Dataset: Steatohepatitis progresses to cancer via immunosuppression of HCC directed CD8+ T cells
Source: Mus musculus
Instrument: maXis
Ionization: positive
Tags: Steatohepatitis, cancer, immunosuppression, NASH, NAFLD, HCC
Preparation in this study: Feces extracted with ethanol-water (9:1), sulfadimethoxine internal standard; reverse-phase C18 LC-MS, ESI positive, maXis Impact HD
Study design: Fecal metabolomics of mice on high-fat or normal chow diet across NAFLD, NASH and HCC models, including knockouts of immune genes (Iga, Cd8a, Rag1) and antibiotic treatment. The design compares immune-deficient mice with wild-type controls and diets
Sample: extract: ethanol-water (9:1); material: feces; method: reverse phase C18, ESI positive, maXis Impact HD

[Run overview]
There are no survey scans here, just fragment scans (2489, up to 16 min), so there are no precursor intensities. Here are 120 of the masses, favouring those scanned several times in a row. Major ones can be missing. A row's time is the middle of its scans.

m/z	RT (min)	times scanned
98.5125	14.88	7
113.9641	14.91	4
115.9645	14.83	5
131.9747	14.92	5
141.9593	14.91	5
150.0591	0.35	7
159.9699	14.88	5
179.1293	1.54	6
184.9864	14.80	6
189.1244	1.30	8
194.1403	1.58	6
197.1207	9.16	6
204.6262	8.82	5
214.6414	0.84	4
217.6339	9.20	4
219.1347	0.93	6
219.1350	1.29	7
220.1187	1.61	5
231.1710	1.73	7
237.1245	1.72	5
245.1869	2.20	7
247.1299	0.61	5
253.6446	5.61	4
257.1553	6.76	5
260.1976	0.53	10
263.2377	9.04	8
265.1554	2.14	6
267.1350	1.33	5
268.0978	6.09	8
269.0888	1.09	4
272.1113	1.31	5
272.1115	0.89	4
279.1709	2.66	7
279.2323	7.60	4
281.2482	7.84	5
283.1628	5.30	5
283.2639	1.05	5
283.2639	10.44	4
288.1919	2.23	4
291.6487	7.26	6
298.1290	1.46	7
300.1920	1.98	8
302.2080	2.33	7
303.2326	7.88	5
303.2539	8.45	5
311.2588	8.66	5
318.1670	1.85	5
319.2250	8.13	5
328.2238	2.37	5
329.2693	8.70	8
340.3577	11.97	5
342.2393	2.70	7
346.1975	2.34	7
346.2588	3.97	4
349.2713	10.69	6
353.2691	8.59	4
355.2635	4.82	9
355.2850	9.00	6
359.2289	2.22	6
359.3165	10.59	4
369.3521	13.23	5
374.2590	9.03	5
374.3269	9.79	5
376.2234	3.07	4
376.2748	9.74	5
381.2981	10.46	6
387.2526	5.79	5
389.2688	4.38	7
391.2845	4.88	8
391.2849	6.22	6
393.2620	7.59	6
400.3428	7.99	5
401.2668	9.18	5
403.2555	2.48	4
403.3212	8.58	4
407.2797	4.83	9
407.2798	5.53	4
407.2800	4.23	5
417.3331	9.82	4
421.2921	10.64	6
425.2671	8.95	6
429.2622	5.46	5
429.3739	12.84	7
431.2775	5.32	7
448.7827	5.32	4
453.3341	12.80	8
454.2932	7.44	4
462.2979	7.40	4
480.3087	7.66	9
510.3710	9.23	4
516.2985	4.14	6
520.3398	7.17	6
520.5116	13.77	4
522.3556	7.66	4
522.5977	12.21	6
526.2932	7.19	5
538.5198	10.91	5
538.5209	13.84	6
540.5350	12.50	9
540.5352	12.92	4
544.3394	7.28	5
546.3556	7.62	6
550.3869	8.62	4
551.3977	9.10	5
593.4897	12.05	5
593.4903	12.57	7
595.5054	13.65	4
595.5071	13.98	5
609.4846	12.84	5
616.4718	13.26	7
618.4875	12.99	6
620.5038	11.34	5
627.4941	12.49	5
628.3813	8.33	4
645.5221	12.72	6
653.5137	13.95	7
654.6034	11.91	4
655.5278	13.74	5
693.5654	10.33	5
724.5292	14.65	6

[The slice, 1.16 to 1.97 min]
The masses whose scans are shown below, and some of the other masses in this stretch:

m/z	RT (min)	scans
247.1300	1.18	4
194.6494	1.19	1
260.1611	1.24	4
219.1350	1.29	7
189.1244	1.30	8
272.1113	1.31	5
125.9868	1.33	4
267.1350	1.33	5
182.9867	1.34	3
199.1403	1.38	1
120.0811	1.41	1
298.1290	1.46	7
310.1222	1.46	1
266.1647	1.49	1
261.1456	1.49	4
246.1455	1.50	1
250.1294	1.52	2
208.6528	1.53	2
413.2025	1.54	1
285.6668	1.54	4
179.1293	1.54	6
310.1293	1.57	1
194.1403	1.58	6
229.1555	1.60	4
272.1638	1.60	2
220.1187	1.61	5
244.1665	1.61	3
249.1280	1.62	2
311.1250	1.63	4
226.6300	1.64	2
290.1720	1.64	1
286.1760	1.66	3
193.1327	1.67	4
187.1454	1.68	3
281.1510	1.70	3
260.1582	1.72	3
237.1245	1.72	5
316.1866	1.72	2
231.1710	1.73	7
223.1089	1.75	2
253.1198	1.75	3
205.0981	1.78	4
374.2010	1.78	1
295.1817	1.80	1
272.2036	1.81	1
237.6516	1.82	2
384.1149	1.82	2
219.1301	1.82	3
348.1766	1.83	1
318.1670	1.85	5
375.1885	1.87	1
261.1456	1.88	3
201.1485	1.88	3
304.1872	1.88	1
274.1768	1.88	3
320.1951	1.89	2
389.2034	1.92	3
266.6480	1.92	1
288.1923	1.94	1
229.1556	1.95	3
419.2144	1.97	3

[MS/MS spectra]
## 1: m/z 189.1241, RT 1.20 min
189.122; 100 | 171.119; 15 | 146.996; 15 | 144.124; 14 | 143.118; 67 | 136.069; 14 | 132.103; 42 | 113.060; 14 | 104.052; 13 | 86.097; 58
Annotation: Ion C8H17N2O3+, likely [M+H]+ of C8H16N2O3; structure open.
Peaks:
  m/z 86.097 C5H12N+
  m/z 113.060 C6H9O2+ loss of C2H8N2O
  m/z 132.103 C6H14NO2+ loss of C2H3NO
  m/z 143.118 C7H15N2O+ loss of CH2O2
  m/z 189.122 C8H17N2O3+ precursor
Ranked candidates for C8H16N2O3 [M+H]+:
  Gly-Leu, CC(C)CC(NC(=O)CN)C(=O)O 0.26
  Gly-Ile, CCC(C)C(NC(=O)CN)C(=O)O 0.17
  not listed 0.57

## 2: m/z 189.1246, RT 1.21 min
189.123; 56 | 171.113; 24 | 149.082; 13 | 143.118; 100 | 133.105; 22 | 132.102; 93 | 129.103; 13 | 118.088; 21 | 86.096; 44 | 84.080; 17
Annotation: Ion C8H17N2O3+, likely [M+H]+ of C8H16N2O3; structure open. Class: Carboxylic acids and derivatives.
Peaks:
  m/z 86.096 C5H12N+
  m/z 118.088 C5H12NO2+ loss of C3H5NO
  m/z 129.103 C6H13N2O+ loss of C2H4O2
  m/z 132.102 C6H14NO2+ loss of C2H3NO
  m/z 143.118 C7H15N2O+ loss of CH2O2
  m/z 171.113 C8H15N2O2+ loss of H2O
  m/z 189.123 C8H17N2O3+ precursor
Ranked candidates for C8H16N2O3 [M+H]+:
  Gly-Ile, CCC(C)C(NC(=O)CN)C(=O)O 0.17
  not listed 0.83

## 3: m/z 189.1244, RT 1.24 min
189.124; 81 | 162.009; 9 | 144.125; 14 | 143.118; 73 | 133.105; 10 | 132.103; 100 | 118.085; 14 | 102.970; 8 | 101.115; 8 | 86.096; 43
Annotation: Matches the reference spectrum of Gly-Leu. Formula C8H16N2O3, ion [M+H]+, structure CC(C)CC(NC(=O)CN)C(=O)O. Isomers are not excluded.
Peaks:
  m/z 86.096 C5H12N+
  m/z 132.103 C6H14NO2+ loss of C2H3NO
  m/z 143.118 C7H15N2O+ loss of CH2O2
  m/z 189.124 C8H17N2O3+ precursor

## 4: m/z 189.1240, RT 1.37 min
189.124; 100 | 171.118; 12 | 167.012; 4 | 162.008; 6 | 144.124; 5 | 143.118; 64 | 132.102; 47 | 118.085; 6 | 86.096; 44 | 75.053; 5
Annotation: Ion C8H17N2O3+, likely [M+H]+ of C8H16N2O3; structure open.
Peaks:
  m/z 86.096 C5H12N+
  m/z 118.085 C5H12NO2+ loss of C3H5NO
  m/z 132.102 C6H14NO2+ loss of C2H3NO
  m/z 143.118 C7H15N2O+ loss of CH2O2
  m/z 189.124 C8H17N2O3+ precursor
Ranked candidates for C8H16N2O3 [M+H]+:
  Gly-Ile, CCC(C)C(NC(=O)CN)C(=O)O 0.17
  not listed 0.83

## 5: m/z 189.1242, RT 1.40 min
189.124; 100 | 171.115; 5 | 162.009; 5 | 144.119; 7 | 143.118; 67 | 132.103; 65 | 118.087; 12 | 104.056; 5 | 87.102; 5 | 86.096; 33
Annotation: Ion C8H17N2O3+, likely [M+H]+ of C8H16N2O3; structure open. Class: Carboxylic acids and derivatives.
Peaks:
  m/z 86.096 C5H12N+
  m/z 118.087 C5H12NO2+ loss of C3H5NO
  m/z 132.103 C6H14NO2+ loss of C2H3NO
  m/z 143.118 C7H15N2O+ loss of CH2O2
  m/z 189.124 C8H17N2O3+ precursor
Ranked candidates for C8H16N2O3 [M+H]+:
  Gly-Ile, CCC(C)C(NC(=O)CN)C(=O)O 0.17
  not listed 0.83

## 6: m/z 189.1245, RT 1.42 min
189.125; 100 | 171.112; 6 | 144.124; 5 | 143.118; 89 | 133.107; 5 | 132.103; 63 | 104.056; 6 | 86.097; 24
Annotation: Ion C8H17N2O3+, likely [M+H]+ of C8H16N2O3; structure open.
Peaks:
  m/z 86.097 C5H12N+
  m/z 132.103 C6H14NO2+ loss of C2H3NO
  m/z 143.118 C7H15N2O+ loss of CH2O2
  m/z 171.112 C8H15N2O2+ loss of H2O
  m/z 189.125 C8H17N2O3+ precursor
Ranked candidates for C8H16N2O3 [M+H]+:
  Gly-Ile, CCC(C)C(NC(=O)CN)C(=O)O 0.14
  Gly-Leu, CC(C)CC(NC(=O)CN)C(=O)O 0.12
  not listed 0.74

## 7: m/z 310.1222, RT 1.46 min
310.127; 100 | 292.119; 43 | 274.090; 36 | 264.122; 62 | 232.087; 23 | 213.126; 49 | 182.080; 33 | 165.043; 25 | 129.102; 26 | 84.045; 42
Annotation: Fragments with one fitting formula: 84.045 C4H6NO+. Commonly read as 84.045 (glutamate or glutamine fragment), though other structures fit. Formula: undetermined. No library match.

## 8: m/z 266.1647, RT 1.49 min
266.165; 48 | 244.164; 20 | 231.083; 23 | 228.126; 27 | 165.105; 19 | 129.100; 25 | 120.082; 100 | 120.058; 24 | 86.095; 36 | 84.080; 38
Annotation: Fragments with one fitting formula: 120.082 C8H10N+, 84.080 C5H10N+. Commonly read as 120.082 (phenylalanine immonium), 84.080 (lysine or pipecolate immonium), though other structures fit. Formula: undetermined. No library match.

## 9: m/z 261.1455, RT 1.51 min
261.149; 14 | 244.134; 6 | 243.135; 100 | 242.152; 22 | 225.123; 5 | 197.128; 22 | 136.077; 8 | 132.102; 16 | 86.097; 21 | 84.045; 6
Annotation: Ion C11H21N2O5+, likely [M+H]+ of C11H20N2O5; structure open. Class: Carboxylic acids and derivatives.
Peaks:
  m/z 84.045 C4H6NO+
  m/z 86.097 C5H12N+
  m/z 132.102 C6H14NO2+
  m/z 136.077 C8H10NO+
  m/z 197.128 C10H17N2O2+ loss of CH2O2 + H2O
  m/z 225.123 C11H17N2O3+ loss of 2 H2O
  m/z 243.135 C11H19N2O4+ loss of H2O
Ranked candidates for C11H20N2O5 [M+H]+:
  Glu-Leu, CC(C)CC(NC(=O)C(N)CCC(=O)O)C(=O)O 0.17
  glutamylisoleucine, CCC(C)C(NC(=O)C(N)CCC(=O)O)C(=O)O 0.14
  gamma-Glutamylleucine, CC(C)CC(NC(=O)CCC(N)C(=O)O)C(=O)O 0.05
  not listed 0.64

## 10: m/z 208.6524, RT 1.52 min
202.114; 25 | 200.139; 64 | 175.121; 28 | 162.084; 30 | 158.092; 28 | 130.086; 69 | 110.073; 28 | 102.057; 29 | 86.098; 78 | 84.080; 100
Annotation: Formula: undetermined. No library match.

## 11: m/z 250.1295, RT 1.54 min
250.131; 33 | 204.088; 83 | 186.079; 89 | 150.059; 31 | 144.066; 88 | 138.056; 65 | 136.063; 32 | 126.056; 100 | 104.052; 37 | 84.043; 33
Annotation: Best ion formula, uncertain: C10H20NO6+. A better scan would help confirm this.

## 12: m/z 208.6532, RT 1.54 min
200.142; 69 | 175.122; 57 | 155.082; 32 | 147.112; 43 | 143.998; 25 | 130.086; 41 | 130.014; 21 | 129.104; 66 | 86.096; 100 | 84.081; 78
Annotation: Formula: undetermined. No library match.

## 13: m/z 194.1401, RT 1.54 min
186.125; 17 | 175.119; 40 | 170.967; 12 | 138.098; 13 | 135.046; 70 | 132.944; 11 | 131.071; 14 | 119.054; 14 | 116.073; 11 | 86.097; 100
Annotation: Fragments with one fitting formula: 86.097 C5H12N+. Commonly read as 86.097 (leucine or isoleucine immonium), though other structures fit. Formula: undetermined. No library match.

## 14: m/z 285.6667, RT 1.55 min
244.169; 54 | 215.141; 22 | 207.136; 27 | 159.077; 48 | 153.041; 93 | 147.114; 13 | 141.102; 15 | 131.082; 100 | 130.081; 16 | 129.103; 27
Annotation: Formula: undetermined. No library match.

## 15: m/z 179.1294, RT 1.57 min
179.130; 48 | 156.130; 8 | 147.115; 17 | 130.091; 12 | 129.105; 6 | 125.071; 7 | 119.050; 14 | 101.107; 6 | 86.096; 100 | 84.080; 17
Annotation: Fragments with one fitting formula: 101.107 C5H13N2+, 86.096 C5H12N+, 84.080 C5H10N+. Commonly read as 86.096 (leucine or isoleucine immonium), 84.080 (lysine or pipecolate immonium), though other structures fit. Formula: undetermined. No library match.

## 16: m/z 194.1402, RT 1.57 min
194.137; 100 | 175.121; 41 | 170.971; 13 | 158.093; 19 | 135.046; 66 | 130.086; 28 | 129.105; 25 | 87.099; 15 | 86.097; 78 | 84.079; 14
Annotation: Fragments with one fitting formula: 86.097 C5H12N+. Commonly read as 86.097 (leucine or isoleucine immonium), though other structures fit. Formula: undetermined. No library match.

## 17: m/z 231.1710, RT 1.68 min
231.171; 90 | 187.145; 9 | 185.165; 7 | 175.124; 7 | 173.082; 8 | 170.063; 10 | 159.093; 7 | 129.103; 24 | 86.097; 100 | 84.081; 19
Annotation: Ion C11H23N2O3+, likely [M+H]+ of C11H22N2O3; structure open.
Peaks:
  m/z 84.081 C5H10N+
  m/z 86.097 C5H12N+
  m/z 129.103 C6H13N2O+
  m/z 185.165 C10H21N2O+ loss of CH2O2
  m/z 187.145 C9H19N2O2+ loss of C2H4O
  m/z 231.171 C11H23N2O3+ precursor
Ranked candidates for C11H22N2O3 [M+H]+:
  CCCCNCC(=O)NC(C(=O)O)C(C)C 0.06
  Leucylvaline, CC(C)CC(N)C(=O)NC(C(=O)O)C(C)C 0.04
  not listed 0.90

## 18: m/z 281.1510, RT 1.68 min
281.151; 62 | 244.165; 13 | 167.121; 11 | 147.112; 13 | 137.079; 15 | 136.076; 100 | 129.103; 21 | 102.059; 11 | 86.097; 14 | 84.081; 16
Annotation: [M+H]+ of C14H20N2O4; a weak lead is Tyrosyl-Valine, CC(C)C(NC(=O)C(N)Cc1ccc(O)cc1)C(=O)O or something close to it. Class: Carboxylic acids and derivatives.
Peaks:
  m/z 84.081 C5H10N+
  m/z 86.097 C5H12N+
  m/z 129.103 C6H13N2O+
  m/z 136.076 C8H10NO+
  m/z 147.112 C6H15N2O2+
  m/z 281.151 C14H21N2O4+ precursor
Ranked candidates for C14H20N2O4 [M+H]+:
  Tyrosyl-Valine, CC(C)C(NC(=O)C(N)Cc1ccc(O)cc1)C(=O)O 0.20
  CCCC(NC(=O)C(N)Cc1ccc(O)cc1)C(=O)O (in silico) 0.04
  not listed 0.76

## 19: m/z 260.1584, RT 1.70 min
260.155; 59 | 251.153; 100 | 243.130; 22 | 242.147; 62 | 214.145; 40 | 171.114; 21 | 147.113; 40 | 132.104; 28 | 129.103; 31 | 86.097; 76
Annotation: Losses from the precursor: H2O to 242.147. Fragments with one fitting formula: 86.097 C5H12N+. Commonly read as 86.097 (leucine or isoleucine immonium), though other structures fit. Formula: undetermined. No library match.

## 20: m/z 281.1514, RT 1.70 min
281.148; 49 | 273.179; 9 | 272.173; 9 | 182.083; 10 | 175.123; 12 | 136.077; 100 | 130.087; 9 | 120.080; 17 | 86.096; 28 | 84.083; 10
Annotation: [M+H]+ of C14H20N2O4; probably Tyrosyl-Valine, CC(C)C(NC(=O)C(N)Cc1ccc(O)cc1)C(=O)O or a near isomer.
Peaks:
  m/z 86.096 C5H12N+
  m/z 120.080 C8H10N+
  m/z 130.087 C6H12NO2+
  m/z 136.077 C8H10NO+
  m/z 175.123 C11H15N2+
  m/z 182.083 C9H12NO3+ loss of C5H9NO
  m/z 281.148 C14H21N2O4+ precursor

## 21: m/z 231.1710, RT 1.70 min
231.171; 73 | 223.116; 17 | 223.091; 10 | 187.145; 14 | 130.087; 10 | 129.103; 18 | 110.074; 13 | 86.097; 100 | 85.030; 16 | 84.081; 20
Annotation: Ion C11H23N2O3+, likely [M+H]+ of C11H22N2O3; structure open. Class: Carboxylic acids and derivatives.
Peaks:
  m/z 84.081 C5H10N+
  m/z 85.030 C4H5O2+
  m/z 86.097 C5H12N+
  m/z 129.103 C6H13N2O+
  m/z 130.087 C6H12NO2+
  m/z 187.145 C9H19N2O2+ loss of C2H4O
  m/z 231.171 C11H23N2O3+ precursor

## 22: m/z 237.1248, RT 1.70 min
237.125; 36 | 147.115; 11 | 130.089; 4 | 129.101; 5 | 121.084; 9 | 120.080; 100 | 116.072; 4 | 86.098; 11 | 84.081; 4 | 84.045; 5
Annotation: Ion C12H17N2O3+, likely [M+H]+ of C12H16N2O3; structure open. A better scan would help confirm this.
Peaks:
  m/z 84.045 C4H6NO+
  m/z 84.081 C5H10N+
  m/z 120.080 C8H10N+
  m/z 237.125 C12H17N2O3+ precursor
Ranked candidates for C12H16N2O3 [M+H]+:
  beta-Ala-Phe, NCCC(=O)NC(Cc1ccccc1)C(=O)O 0.18
  Ala-phe, CC(N)C(=O)NC(Cc1ccccc1)C(=O)O 0.09
  not listed 0.73

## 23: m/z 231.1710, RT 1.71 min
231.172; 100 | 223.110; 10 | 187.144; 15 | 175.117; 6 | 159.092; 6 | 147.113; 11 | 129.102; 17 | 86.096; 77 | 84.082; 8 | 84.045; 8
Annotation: Ion C11H23N2O3+, likely [M+H]+ of C11H22N2O3; structure open. Class: Carboxylic acids and derivatives.
Peaks:
  m/z 84.045 C4H6NO+
  m/z 84.082 C5H10N+
  m/z 86.096 C5H12N+
  m/z 129.102 C6H13N2O+
  m/z 147.113 C6H15N2O2+ loss of C5H8O
  m/z 187.144 C9H19N2O2+ loss of C2H4O
  m/z 231.172 C11H23N2O3+ precursor
Ranked candidates for C11H22N2O3 [M+H]+:
  CCCCNCC(=O)NC(C(=O)O)C(C)C 0.06
  Leucylvaline, CC(C)CC(N)C(=O)NC(C(=O)O)C(C)C 0.04
  not listed 0.90

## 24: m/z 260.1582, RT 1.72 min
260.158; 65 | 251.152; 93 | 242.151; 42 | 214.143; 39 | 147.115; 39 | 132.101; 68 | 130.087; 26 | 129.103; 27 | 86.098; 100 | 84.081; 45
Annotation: Fragments with one fitting formula: 86.098 C5H12N+. Commonly read as 86.098 (leucine or isoleucine immonium), though other structures fit. Formula: undetermined. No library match.

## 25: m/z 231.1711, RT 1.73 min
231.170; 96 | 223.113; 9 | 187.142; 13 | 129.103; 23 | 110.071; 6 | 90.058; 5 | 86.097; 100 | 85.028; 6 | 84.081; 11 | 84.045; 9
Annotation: Ion C11H23N2O3+, likely [M+H]+ of C11H22N2O3; structure open.
Peaks:
  m/z 84.045 C4H6NO+
  m/z 84.081 C5H10N+
  m/z 85.028 C4H5O2+
  m/z 86.097 C5H12N+
  m/z 129.103 C6H13N2O+
  m/z 231.170 C11H23N2O3+ precursor
Ranked candidates for C11H22N2O3 [M+H]+:
  CCCCNCC(=O)NC(C(=O)O)C(C)C 0.06
  Leucylvaline, CC(C)CC(N)C(=O)NC(C(=O)O)C(C)C 0.04
  not listed 0.90

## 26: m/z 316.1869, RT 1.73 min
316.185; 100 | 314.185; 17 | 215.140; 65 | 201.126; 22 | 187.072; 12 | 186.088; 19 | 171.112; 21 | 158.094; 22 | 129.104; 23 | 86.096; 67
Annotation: Best ion formula, uncertain: C14H26N3O5+.
Peaks:
  m/z 86.096 C5H12N+
  m/z 129.104 C6H13N2O+
  m/z 158.094 C6H12N3O2+
  m/z 186.088 C7H12N3O3+
  m/z 187.072 C7H11N2O4+
  m/z 201.126 C9H17N2O3+
  m/z 215.140 C10H19N2O3+
  m/z 316.185 C14H26N3O5+ precursor

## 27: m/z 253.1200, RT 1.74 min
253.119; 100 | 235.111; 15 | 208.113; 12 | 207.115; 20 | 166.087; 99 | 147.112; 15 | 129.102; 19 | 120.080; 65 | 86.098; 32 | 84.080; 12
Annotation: [M+H]+ of C12H16N2O4; probably Ser-phe, NC(CO)C(=O)NC(Cc1ccccc1)C(=O)O or a near isomer.
Peaks:
  m/z 84.080 C5H10N+
  m/z 86.098 C5H12N+
  m/z 129.102 C6H13N2O+
  m/z 166.087 C9H12NO2+ loss of C3H5NO2
  m/z 207.115 C11H15N2O2+ loss of CH2O2
  m/z 253.119 C12H17N2O4+ precursor

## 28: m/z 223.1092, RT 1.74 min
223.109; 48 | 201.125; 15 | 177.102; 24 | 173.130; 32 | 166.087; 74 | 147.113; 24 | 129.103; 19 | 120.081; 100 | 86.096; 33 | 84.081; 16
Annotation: [M+H]+ of C11H14N2O3; probably Glycyl-phenylalanine, NCC(=O)NC(Cc1ccccc1)C(=O)O or a near isomer.
Peaks:
  m/z 84.081 C5H10N+
  m/z 86.096 C5H12N+
  m/z 120.081 C8H10N+
  m/z 166.087 C9H12NO2+ loss of C2H3NO
  m/z 177.102 C10H13N2O+ loss of CH2O2
  m/z 223.109 C11H15N2O3+ precursor

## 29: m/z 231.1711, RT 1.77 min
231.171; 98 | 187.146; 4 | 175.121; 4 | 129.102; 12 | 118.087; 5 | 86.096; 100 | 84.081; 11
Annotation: Ion C11H23N2O3+, likely [M+H]+ of C11H22N2O3; structure open.
Peaks:
  m/z 84.081 C5H10N+
  m/z 86.096 C5H12N+
  m/z 118.087 C5H12NO2+
  m/z 129.102 C6H13N2O+
  m/z 187.146 C9H19N2O2+ loss of C2H4O
  m/z 231.171 C11H23N2O3+ precursor
Ranked candidates for C11H22N2O3 [M+H]+:
  CCCCNCC(=O)NC(C(=O)O)C(C)C 0.06
  Leucylvaline, CC(C)CC(N)C(=O)NC(C(=O)O)C(C)C 0.04
  not listed 0.90

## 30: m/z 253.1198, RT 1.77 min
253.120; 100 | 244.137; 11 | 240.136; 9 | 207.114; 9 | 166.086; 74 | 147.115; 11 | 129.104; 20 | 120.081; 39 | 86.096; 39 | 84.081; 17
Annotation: [M+H]+ of C12H16N2O4; probably Ser-phe, NC(CO)C(=O)NC(Cc1ccccc1)C(=O)O or a near isomer.
Peaks:
  m/z 84.081 C5H10N+
  m/z 86.096 C5H12N+
  m/z 120.081 C8H10N+
  m/z 129.104 C6H13N2O+
  m/z 166.086 C9H12NO2+ loss of C3H5NO2
  m/z 207.114 C11H15N2O2+ loss of CH2O2
  m/z 253.120 C12H17N2O4+ precursor

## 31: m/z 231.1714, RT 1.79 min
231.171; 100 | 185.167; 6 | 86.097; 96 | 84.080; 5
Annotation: Ion C11H23N2O3+, likely [M+H]+ of C11H22N2O3; structure open. Class: Carboxylic acids and derivatives. A better scan would help confirm this.
Peaks:
  m/z 84.080 C5H10N+
  m/z 86.097 C5H12N+
  m/z 231.171 C11H23N2O3+ precursor

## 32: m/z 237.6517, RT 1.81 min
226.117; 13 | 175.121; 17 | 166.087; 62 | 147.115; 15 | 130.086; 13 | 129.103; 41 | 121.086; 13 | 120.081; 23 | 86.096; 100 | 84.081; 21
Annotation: Formula: undetermined. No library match.

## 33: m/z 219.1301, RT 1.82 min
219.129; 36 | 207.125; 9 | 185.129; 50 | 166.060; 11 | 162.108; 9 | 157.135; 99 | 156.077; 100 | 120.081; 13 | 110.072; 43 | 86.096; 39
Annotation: Fragments with one fitting formula: 157.135 C8H17N2O+. Formula: undetermined. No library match.

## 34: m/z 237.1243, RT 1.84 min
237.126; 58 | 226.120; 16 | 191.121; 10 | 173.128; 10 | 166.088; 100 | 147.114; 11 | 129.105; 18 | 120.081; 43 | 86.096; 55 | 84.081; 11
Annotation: Ion C12H17N2O3+, likely [M+H]+ of C12H16N2O3; structure open.
Peaks:
  m/z 84.081 C5H10N+
  m/z 86.096 C5H12N+
  m/z 120.081 C8H10N+
  m/z 166.088 C9H12NO2+ loss of C3H5NO
  m/z 237.126 C12H17N2O3+ precursor
Ranked candidates for C12H16N2O3 [M+H]+:
  Ala-phe, CC(N)C(=O)NC(Cc1ccccc1)C(=O)O 0.32
  beta-Ala-Phe, NCCC(=O)NC(Cc1ccccc1)C(=O)O 0.14
  not listed 0.54

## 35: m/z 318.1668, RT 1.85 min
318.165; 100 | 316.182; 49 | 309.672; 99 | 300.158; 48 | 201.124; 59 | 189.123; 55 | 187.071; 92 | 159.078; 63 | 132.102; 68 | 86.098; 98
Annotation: Best ion formula, uncertain: C13H24N3O6+.
Peaks:
  m/z 86.098 C5H12N+
  m/z 132.102 C6H14NO2+
  m/z 159.078 C6H11N2O3+
  m/z 187.071 C7H11N2O4+
  m/z 189.123 C8H17N2O3+
  m/z 201.124 C9H17N2O3+
  m/z 300.158 C13H22N3O5+ loss of H2O
  m/z 318.165 C13H24N3O6+ precursor
Ranked candidates for C13H23N3O6 [M+H]+:
  Glu-Gly-Ile, CCC(C)C(NC(=O)CNC(=O)C(N)CCC(=O)O)C(=O)O 0.14
  Gly-Glu-Leu, CC(C)CC(NC(=O)C(CCC(=O)O)NC(=O)CN)C(=O)O 0.10
  Glu-Gly-Leu, CC(C)CC(NC(=O)CNC(=O)C(N)CCC(=O)O)C(=O)O 0.08
  Ala-Asp-Leu, CC(C)CC(NC(=O)C(CC(=O)O)NC(=O)C(C)N)C(=O)O 0.05
  not listed 0.63

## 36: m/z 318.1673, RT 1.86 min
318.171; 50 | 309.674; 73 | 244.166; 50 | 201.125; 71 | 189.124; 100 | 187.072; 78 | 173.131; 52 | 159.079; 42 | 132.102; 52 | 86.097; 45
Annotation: Losses from the precursor: C2H2O3 to 244.166, C5H7NO3 to 189.124. Fragments with one fitting formula: 86.097 C5H12N+. Commonly read as 86.097 (leucine or isoleucine immonium), though other structures fit. Formula: undetermined. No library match.

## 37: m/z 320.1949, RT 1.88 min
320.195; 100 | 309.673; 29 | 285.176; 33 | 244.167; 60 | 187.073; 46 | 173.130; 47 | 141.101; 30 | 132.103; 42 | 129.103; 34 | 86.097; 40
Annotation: Fragments with one fitting formula: 132.103 C6H14NO2+, 86.097 C5H12N+. Commonly read as 86.097 (leucine or isoleucine immonium), though other structures fit. Candidate ion formulas, none certain: C17H26N3O3+ 0.19. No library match.

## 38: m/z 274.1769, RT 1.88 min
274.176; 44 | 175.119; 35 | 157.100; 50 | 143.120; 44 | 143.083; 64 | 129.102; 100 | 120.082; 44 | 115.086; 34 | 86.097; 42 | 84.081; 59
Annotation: Ion C12H24N3O4+, likely [M+H]+ of C12H23N3O4; structure open.
Peaks:
  m/z 84.081 C5H10N+
  m/z 86.097 C5H12N+
  m/z 115.086 C5H11N2O+
  m/z 120.082 C8H10N+
  m/z 129.102 C6H13N2O+
  m/z 143.083 C6H11N2O2+
  m/z 274.176 C12H24N3O4+ precursor

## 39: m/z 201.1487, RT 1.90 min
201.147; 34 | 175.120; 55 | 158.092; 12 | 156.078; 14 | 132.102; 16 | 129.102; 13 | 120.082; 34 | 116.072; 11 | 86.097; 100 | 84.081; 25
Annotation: Formula: undetermined. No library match.

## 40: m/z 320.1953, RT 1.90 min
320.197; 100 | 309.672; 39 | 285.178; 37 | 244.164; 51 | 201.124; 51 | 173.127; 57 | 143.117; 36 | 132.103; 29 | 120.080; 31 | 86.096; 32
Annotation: Fragments with one fitting formula: 132.103 C6H14NO2+, 86.096 C5H12N+. Commonly read as 86.096 (leucine or isoleucine immonium), though other structures fit. Formula: undetermined. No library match.

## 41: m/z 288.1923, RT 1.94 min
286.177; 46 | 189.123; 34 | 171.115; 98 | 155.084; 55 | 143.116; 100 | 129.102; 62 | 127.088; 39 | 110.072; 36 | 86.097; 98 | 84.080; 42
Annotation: Ion C13H26N3O4+, likely [M+H]+ of C13H25N3O4; structure open.

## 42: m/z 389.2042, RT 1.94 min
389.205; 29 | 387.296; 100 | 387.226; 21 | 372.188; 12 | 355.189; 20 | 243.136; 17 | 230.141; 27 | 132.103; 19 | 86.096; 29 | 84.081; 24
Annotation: Ion C16H29N4O7+, likely [M+H]+ of C16H28N4O7; structure open.

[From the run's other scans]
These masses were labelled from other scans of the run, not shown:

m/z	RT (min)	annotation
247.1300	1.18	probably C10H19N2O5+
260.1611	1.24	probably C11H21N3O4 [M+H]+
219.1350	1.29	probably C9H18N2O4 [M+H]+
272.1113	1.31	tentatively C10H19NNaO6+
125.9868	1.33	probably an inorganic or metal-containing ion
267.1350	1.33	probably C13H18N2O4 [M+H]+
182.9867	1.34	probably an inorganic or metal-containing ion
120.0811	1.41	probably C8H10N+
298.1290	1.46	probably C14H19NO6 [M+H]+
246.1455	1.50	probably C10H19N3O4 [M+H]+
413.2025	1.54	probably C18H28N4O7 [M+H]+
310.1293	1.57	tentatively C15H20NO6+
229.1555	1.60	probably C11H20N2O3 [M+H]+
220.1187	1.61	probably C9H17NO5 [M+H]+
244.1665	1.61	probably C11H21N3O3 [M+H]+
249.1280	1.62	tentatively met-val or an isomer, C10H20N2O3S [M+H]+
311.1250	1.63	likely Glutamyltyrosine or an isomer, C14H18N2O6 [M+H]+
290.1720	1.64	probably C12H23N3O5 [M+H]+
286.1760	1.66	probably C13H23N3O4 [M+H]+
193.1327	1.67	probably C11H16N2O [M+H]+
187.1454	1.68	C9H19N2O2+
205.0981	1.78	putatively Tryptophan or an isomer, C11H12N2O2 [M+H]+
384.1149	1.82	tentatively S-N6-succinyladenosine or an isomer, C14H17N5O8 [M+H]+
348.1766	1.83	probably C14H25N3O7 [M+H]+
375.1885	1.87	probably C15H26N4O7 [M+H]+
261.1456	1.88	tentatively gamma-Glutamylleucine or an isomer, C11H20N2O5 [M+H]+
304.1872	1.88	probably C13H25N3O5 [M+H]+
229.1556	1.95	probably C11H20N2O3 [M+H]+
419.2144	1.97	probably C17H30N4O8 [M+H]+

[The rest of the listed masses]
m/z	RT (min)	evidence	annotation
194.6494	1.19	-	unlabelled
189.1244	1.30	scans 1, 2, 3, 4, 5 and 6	putatively Gly-Leu or an isomer, C8H16N2O3 [M+H]+
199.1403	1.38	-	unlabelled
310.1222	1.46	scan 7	unlabelled
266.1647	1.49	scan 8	unlabelled
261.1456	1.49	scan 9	probably C11H20N2O5 [M+H]+
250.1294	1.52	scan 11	tentatively C10H20NO6+
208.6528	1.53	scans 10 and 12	unlabelled
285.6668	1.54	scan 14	unlabelled
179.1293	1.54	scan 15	unlabelled
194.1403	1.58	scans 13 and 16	unlabelled
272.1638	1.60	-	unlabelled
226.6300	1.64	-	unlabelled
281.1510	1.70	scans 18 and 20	likely Tyrosyl-Valine or an isomer, C14H20N2O4 [M+H]+
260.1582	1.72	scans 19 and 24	unlabelled
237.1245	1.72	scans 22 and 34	probably C12H16N2O3 [M+H]+
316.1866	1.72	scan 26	tentatively C14H26N3O5+
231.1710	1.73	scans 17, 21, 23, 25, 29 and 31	probably C11H22N2O3 [M+H]+
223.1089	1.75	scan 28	likely Glycyl-phenylalanine or an isomer, C11H14N2O3 [M+H]+
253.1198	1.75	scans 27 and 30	likely Ser-phe or an isomer, C12H16N2O4 [M+H]+
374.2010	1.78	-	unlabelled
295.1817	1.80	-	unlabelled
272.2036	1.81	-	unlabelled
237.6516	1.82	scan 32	unlabelled
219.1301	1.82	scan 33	unlabelled
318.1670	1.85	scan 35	tentatively C13H24N3O6+
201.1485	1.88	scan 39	unlabelled
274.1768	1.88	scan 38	probably C12H23N3O4 [M+H]+
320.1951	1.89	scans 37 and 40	unlabelled
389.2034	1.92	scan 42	probably C16H28N4O7 [M+H]+
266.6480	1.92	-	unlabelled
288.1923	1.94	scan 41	probably C13H25N3O4 [M+H]+